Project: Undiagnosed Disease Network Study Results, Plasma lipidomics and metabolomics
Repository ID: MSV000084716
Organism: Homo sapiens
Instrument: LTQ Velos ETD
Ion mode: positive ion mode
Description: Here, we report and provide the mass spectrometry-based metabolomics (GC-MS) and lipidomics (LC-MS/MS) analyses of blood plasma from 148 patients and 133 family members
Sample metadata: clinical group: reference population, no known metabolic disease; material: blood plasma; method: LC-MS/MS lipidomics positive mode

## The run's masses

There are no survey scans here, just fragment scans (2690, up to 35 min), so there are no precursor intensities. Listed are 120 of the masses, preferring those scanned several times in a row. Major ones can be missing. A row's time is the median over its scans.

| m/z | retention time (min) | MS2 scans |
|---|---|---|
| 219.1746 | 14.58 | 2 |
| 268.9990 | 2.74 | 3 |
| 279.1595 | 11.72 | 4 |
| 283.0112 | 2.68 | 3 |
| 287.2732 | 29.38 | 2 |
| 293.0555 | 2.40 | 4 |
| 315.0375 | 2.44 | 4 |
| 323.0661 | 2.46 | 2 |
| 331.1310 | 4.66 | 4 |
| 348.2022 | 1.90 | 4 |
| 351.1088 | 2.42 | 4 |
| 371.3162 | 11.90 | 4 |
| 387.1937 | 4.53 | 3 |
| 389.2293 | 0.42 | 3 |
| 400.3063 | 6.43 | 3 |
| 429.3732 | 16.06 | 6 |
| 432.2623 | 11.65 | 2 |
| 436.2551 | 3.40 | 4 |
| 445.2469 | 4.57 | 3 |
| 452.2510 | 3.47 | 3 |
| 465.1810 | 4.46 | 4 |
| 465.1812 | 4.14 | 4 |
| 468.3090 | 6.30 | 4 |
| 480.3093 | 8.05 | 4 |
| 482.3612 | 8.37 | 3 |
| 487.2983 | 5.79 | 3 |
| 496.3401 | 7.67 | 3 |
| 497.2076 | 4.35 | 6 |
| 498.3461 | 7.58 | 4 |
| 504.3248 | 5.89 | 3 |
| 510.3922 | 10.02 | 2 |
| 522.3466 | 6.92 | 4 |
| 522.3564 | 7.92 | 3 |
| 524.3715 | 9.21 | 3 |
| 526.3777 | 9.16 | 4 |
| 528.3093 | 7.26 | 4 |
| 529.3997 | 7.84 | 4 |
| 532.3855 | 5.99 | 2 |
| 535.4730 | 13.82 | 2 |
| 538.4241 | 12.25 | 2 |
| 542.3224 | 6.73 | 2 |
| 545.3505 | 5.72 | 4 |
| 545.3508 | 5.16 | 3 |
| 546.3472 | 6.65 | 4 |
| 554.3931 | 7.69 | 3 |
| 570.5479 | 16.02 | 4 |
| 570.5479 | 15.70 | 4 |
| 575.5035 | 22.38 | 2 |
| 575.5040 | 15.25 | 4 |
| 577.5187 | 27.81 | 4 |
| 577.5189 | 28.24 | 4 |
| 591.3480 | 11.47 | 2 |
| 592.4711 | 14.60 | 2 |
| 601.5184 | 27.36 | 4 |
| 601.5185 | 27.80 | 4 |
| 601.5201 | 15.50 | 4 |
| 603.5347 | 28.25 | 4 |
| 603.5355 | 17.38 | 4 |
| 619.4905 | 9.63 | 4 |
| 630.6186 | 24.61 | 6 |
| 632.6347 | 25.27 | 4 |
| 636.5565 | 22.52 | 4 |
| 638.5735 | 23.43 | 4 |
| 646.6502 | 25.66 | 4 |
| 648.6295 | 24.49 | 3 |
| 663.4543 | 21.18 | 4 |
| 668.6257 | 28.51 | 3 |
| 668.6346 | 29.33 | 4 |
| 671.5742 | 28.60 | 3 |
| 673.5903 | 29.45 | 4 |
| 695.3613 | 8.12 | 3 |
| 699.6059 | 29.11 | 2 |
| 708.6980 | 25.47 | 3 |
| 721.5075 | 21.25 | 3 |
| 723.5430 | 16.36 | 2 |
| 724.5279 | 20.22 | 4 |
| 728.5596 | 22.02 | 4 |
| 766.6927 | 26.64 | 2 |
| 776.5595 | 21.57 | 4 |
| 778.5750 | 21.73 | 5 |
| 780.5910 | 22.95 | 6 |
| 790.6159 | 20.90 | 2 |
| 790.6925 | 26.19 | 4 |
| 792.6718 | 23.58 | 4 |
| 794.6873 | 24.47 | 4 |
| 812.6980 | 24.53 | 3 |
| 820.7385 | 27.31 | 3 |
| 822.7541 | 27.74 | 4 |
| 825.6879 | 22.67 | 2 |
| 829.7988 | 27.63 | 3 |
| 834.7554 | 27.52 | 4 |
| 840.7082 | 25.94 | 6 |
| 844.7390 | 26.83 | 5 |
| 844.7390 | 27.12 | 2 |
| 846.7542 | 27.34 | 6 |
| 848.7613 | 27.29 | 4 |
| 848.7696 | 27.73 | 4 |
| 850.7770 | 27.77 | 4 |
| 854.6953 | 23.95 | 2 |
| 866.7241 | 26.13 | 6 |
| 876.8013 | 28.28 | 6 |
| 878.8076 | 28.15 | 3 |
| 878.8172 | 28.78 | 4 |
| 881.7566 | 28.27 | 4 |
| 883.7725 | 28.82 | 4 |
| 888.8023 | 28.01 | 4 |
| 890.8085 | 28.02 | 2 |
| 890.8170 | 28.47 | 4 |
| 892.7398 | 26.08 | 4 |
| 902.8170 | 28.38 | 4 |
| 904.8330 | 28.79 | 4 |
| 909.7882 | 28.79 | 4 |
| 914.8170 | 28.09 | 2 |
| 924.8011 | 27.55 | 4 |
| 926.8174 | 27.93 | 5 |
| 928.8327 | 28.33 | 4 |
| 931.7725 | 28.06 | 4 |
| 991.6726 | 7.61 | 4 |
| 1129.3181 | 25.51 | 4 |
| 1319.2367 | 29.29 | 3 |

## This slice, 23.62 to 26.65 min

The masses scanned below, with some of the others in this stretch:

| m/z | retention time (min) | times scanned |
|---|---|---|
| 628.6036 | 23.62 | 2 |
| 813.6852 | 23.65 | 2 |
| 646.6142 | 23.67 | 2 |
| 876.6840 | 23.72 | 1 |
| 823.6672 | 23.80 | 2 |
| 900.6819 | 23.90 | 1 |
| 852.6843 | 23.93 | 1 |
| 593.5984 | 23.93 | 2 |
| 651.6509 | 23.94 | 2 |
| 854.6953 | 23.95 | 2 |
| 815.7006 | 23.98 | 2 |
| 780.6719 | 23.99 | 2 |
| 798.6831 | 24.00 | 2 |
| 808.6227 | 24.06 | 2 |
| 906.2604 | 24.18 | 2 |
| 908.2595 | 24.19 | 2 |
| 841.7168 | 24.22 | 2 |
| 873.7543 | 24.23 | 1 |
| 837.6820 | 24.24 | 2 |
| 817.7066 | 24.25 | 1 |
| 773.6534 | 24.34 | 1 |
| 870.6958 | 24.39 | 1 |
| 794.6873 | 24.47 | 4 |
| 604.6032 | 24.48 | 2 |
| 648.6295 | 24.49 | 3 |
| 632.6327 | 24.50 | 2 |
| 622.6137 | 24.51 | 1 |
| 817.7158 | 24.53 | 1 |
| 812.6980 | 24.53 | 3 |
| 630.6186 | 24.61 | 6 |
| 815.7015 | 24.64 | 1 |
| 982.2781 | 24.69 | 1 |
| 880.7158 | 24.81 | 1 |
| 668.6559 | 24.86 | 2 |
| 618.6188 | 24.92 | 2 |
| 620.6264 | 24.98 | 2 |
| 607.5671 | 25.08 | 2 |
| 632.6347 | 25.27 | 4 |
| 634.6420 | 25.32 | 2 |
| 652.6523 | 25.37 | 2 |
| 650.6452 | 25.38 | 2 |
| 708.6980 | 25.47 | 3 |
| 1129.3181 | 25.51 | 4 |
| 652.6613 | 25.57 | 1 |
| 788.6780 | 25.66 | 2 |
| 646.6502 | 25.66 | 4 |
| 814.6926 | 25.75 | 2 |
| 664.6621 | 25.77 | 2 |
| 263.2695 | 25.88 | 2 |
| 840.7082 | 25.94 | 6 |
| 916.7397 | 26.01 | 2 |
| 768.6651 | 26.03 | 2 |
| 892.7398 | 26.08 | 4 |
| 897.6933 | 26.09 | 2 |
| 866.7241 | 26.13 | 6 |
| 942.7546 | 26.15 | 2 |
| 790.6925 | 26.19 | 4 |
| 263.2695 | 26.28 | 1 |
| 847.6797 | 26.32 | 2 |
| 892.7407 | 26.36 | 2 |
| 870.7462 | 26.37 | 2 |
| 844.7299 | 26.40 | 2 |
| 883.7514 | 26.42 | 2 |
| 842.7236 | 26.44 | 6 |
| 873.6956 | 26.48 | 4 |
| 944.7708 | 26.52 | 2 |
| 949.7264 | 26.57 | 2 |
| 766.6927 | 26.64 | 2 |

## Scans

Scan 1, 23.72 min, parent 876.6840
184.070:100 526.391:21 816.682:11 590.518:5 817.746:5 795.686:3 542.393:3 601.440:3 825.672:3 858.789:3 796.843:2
Tentative composition C52H95NO7P+.

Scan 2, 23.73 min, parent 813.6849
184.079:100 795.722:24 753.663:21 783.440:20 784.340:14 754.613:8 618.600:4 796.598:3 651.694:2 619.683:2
The ion is C47H94N2O6P+. Much of the strong signal is not assigned to this ion.

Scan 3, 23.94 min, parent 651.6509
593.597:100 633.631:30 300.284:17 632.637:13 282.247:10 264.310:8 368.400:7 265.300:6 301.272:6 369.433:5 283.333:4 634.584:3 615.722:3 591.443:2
Likely inorganic or metal-containing ion. A better scan would help confirm this. Estimated probability 0.78.

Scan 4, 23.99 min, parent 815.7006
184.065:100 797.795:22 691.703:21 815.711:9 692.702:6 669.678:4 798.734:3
A weak lead: SM 42:1;O2, C47H95N2O6P, [M+H]+. Estimated probability 0.59.

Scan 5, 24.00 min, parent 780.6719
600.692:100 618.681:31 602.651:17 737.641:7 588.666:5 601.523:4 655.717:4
The ion is C47H90NO7+. A better scan would help confirm this. Much of the strong signal is not assigned to this ion.

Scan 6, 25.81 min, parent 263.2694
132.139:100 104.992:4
Tentative composition C14H35N2O2+. Estimated probability 0.74.
Annotated peaks: 132.139 C7H18NO+

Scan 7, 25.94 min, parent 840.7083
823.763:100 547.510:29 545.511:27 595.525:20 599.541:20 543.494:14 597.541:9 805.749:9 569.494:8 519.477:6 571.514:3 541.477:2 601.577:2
The ion is C53H94NO6+. A better scan would help confirm this.

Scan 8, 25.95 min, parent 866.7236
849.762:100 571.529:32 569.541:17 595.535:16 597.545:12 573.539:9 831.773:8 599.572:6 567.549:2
Tentative composition C55H96NO6+. Much of the strong signal is not assigned to this ion.

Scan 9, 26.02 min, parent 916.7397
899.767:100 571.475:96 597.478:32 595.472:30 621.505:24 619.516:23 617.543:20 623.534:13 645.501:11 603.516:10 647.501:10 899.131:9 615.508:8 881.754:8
The ion is C59H98NO6+. Estimated probability 0.91. Class: Glycerolipids.
Annotated peaks: 619.516 C38H69NO5+•; 603.516 C42H67O2+; 597.478 C38H63NO4+•; 595.472 C39H63O4+

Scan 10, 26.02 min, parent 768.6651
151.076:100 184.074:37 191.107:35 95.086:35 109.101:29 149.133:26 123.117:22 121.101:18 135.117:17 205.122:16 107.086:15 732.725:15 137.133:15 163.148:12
Fragments with one fitting formula: 163.148 C12H19+, 149.133 C11H17+, 137.133 C10H17+, 135.117 C10H15+, 123.117 C9H15+, 121.101 C9H13+, 109.101 C8H13+, 107.086 C8H11+, 95.086 C7H11+. Formula: undetermined. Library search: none.

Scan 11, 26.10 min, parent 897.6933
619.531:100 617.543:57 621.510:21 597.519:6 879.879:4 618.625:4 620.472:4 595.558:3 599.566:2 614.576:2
C57H94NaO6+; most likely C57H94O6 as [M+Na]+. No structure assigned. Estimated probability 0.89. Class: Glycerolipids. A better scan would help confirm this.

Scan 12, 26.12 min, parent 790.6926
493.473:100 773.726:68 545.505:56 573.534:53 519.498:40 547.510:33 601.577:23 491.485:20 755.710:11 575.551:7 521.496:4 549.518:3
Tentative composition C49H92NO6+.

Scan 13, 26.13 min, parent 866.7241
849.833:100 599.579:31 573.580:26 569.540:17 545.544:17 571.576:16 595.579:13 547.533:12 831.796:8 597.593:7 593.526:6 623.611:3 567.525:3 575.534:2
Tentative composition C55H96NO6+. Much of the strong signal is not assigned to this ion.

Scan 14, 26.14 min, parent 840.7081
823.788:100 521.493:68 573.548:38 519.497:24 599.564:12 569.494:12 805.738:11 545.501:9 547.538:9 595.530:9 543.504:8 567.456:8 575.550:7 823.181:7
Tentative composition C53H94NO6+.

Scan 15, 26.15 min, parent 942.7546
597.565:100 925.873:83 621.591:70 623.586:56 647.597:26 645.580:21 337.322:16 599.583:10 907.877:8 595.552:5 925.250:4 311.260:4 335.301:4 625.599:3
Tentative composition C61H100NO6+.

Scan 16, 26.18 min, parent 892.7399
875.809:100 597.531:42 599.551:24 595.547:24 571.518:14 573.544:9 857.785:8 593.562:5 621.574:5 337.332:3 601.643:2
Comes out with scan 11, and together they fit one molecule, C57H94O6, as [M+Na]+ there and [M+NH4]+ here. That would make the ion C57H98NO6+.

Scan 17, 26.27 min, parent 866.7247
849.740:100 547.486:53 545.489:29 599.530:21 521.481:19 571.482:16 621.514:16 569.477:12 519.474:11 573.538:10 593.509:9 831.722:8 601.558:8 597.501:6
Tentative composition C55H96NO6+.

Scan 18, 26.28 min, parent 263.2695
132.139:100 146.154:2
Tentative composition C14H35N2O2+. Estimated probability 0.74.
Annotated peaks: 132.139 C7H18NO+

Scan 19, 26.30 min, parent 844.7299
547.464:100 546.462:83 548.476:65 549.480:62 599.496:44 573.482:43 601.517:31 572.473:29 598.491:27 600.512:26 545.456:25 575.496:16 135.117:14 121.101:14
Tentative composition C53H96NO6+. What was isolated is the M+2 isotope of that ion.

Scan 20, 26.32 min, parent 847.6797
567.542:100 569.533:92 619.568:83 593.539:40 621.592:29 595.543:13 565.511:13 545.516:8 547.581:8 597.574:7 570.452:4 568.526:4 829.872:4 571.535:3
The ion is C53H92NaO6+. A better scan would help confirm this.

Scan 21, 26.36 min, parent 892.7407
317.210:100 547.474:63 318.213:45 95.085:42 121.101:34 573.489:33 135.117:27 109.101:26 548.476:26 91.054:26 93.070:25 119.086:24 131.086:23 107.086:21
The ion is C57H98NO6+. Estimated probability 1.00. Class: Glycerolipids.
Annotated peaks: 573.489 C37H65O4+; 547.474 C35H63O4+; 135.117 C10H15+; 131.086 C10H11+; 121.101 C9H13+; 119.086 C9H11+; 109.101 C8H13+; 107.086 C8H11+; 95.085 C7H11+; 93.070 C7H9+; 91.054 C7H7+

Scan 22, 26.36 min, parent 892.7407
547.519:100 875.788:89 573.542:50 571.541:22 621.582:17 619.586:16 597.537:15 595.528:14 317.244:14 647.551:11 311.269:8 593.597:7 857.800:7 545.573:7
Tentative composition C57H98NO6+.

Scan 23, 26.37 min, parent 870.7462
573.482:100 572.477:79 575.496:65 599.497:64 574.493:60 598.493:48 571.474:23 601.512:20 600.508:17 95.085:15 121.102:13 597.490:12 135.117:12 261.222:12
Tentative composition C55H98NO6+. What was isolated is the M+2 isotope of that ion.

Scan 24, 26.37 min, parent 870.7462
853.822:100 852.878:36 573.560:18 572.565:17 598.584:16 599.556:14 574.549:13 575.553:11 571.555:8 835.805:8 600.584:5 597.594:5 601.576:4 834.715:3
The ion is C55H98NO6+. What was isolated is the M+2 isotope of that ion.

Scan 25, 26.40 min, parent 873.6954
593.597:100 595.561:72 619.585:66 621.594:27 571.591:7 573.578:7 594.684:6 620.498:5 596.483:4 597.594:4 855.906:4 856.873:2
The ion is C55H94NaO6+. A better scan would help confirm this.

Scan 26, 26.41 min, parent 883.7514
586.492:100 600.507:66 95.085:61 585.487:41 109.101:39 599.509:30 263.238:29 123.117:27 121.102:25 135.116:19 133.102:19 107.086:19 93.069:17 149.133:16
Tentative composition C55H99N2O6+. Another ion of the same compound would help confirm this. Estimated probability 0.82.
Annotated peaks: 263.238 C18H31O+; 149.133 C11H17+; 135.116 C10H15+; 133.102 C10H13+; 123.117 C9H15+; 121.102 C9H13+; 109.101 C8H13+; 107.086 C8H11+; 95.085 C7H11+; 93.069 C7H9+

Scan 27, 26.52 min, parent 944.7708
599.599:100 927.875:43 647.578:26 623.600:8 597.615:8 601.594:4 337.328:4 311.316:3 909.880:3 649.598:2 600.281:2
Tentative composition C61H102NO6+.
Annotated peaks: 647.578 C45H75O2+; 623.600 C40H79O4+; 601.594 C41H77O2+; 599.599 C38H79O4+

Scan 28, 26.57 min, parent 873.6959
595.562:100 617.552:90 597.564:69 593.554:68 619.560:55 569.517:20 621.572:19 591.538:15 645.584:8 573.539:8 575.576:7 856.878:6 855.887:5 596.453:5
The ion is C55H94NaO6+. Estimated probability 0.91. Class: Glycerolipids. A better scan would help confirm this.
Annotated peaks: 645.584 C42H77O4+; 617.552 C40H73O4+; 597.564 C41H73O2+; 593.554 C38H73O4+; 591.538 C38H71O4+; 569.517 C35H69O5+

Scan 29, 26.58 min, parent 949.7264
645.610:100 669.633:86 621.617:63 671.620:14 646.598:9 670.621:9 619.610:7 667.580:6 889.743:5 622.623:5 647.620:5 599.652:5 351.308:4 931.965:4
The ion is C61H98NaO6+. Estimated probability 0.91. Class: Glycerolipids. A better scan would help confirm this.
Annotated peaks: 671.620 C41H83O6+; 621.617 C41H81O3+; 599.652 C43H83+

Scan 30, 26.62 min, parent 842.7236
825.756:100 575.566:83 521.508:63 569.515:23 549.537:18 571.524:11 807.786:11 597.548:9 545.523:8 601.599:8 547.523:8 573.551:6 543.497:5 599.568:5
Tentative composition C53H96NO6+. A better scan would help confirm this. Estimated probability 0.75.
Annotated peaks: 597.548 C37H73O5+; 569.515 C35H69O5+; 547.523 C40H67+; 543.497 C33H67O5+; 521.508 C38H65+

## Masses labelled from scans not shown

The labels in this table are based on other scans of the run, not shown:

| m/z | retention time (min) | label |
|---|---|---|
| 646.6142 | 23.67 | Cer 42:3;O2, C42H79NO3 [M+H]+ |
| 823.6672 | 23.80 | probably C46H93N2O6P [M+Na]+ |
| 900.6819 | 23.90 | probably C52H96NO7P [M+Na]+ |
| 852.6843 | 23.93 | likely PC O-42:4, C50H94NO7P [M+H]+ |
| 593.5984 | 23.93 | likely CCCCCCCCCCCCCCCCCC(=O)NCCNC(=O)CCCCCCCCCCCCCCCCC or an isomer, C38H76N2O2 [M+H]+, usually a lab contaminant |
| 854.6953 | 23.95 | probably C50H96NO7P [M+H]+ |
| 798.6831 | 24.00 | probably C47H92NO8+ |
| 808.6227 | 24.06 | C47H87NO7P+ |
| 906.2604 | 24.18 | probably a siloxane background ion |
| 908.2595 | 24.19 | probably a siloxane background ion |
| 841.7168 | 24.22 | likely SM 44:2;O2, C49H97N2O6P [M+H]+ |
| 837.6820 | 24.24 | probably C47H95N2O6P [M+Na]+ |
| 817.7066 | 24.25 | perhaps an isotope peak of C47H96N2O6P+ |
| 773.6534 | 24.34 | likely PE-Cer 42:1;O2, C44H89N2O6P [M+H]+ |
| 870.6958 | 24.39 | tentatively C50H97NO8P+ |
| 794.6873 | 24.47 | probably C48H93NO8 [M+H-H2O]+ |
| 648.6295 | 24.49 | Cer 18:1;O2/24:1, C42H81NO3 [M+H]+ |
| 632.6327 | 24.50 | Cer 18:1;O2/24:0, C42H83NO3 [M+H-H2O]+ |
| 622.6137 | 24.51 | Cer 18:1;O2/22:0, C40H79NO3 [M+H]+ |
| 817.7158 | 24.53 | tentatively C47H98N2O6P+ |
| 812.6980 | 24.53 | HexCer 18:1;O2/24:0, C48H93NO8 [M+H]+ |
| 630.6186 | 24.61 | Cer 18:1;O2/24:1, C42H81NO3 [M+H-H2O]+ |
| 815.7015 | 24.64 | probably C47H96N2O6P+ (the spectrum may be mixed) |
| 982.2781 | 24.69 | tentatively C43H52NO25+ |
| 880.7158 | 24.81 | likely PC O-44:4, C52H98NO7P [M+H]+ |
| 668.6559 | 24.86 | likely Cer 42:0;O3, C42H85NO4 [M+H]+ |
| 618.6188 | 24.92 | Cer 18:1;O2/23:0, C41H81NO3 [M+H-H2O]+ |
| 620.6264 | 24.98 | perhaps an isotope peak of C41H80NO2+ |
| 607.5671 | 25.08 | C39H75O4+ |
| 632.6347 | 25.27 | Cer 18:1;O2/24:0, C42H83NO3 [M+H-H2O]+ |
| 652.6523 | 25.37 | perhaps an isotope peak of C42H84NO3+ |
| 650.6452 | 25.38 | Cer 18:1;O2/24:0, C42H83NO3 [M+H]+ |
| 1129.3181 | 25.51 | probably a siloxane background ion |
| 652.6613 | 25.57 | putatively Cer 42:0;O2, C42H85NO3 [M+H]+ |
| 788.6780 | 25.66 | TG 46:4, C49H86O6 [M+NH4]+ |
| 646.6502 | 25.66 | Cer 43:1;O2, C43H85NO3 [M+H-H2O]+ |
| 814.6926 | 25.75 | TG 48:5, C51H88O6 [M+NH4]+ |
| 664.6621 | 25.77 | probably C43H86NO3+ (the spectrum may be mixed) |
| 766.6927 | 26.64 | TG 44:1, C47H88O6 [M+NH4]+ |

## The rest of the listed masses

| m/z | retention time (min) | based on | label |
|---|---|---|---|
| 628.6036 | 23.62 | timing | probably [M+H-H2O]+ of the molecule that gives 646.6142 (Cer 42:3;O2) |
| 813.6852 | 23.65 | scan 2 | probably C47H94N2O6P+ (the spectrum may be mixed) |
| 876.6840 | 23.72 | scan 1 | tentatively C52H95NO7P+ |
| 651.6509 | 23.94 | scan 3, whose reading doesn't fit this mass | unknown |
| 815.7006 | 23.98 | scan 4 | tentatively SM 42:1;O2, C47H95N2O6P [M+H]+ |
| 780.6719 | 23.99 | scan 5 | probably C47H90NO7+ (the spectrum may be mixed) |
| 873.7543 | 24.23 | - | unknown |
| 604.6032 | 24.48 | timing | probably [M+H-H2O]+ of the molecule that gives 622.6137 (Cer 18:1;O2/22:0) |
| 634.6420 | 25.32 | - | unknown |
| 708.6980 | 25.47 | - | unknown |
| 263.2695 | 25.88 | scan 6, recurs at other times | tentatively C14H35N2O2+ (perhaps background, or a peak's tail) |
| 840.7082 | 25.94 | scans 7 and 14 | probably C53H94NO6+ |
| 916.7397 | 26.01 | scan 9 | C59H98NO6+ |
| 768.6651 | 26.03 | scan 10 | unknown |
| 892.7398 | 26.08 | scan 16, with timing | probably [M+NH4]+ of the molecule that gives 897.6933 (C57H94O6) |
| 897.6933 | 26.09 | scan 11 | probably C57H94O6 [M+Na]+ |
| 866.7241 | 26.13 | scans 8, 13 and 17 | tentatively C55H96NO6+ (the spectrum may be mixed) |
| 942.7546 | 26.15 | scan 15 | tentatively C61H100NO6+ |
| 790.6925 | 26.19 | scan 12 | tentatively C49H92NO6+ |
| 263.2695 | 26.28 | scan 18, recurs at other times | tentatively C14H35N2O2+ (perhaps background, or a peak's tail) |
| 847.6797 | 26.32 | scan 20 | probably C53H92NaO6+ |
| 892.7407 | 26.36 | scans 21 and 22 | C57H98NO6+ |
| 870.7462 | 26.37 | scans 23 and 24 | perhaps an isotope peak of C55H98NO6+ |
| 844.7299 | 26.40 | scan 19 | perhaps an isotope peak of C53H96NO6+ |
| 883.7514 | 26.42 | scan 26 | tentatively C55H99N2O6+ |
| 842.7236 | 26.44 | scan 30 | tentatively C53H96NO6+ |
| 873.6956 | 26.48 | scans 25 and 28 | probably C55H94NaO6+ |
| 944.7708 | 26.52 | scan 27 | tentatively C61H102NO6+ |
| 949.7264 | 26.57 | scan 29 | probably C61H98NaO6+ |

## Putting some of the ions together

- At 23.67 min, 2 masses probably come from one molecule, Cer 42:3;O2 (C42H79NO3): 646.6142 [M+H]+ and 628.6036 [M+H-H2O]+.
- At 24.51 min, 2 masses probably come from one molecule, Cer 18:1;O2/22:0 (C40H79NO3): 622.6137 [M+H]+ and 604.6032 [M+H-H2O]+.
- At 26.09 min, 2 masses probably come from one molecule, C57H94O6: 897.6933 [M+Na]+ and 892.7398 [M+NH4]+.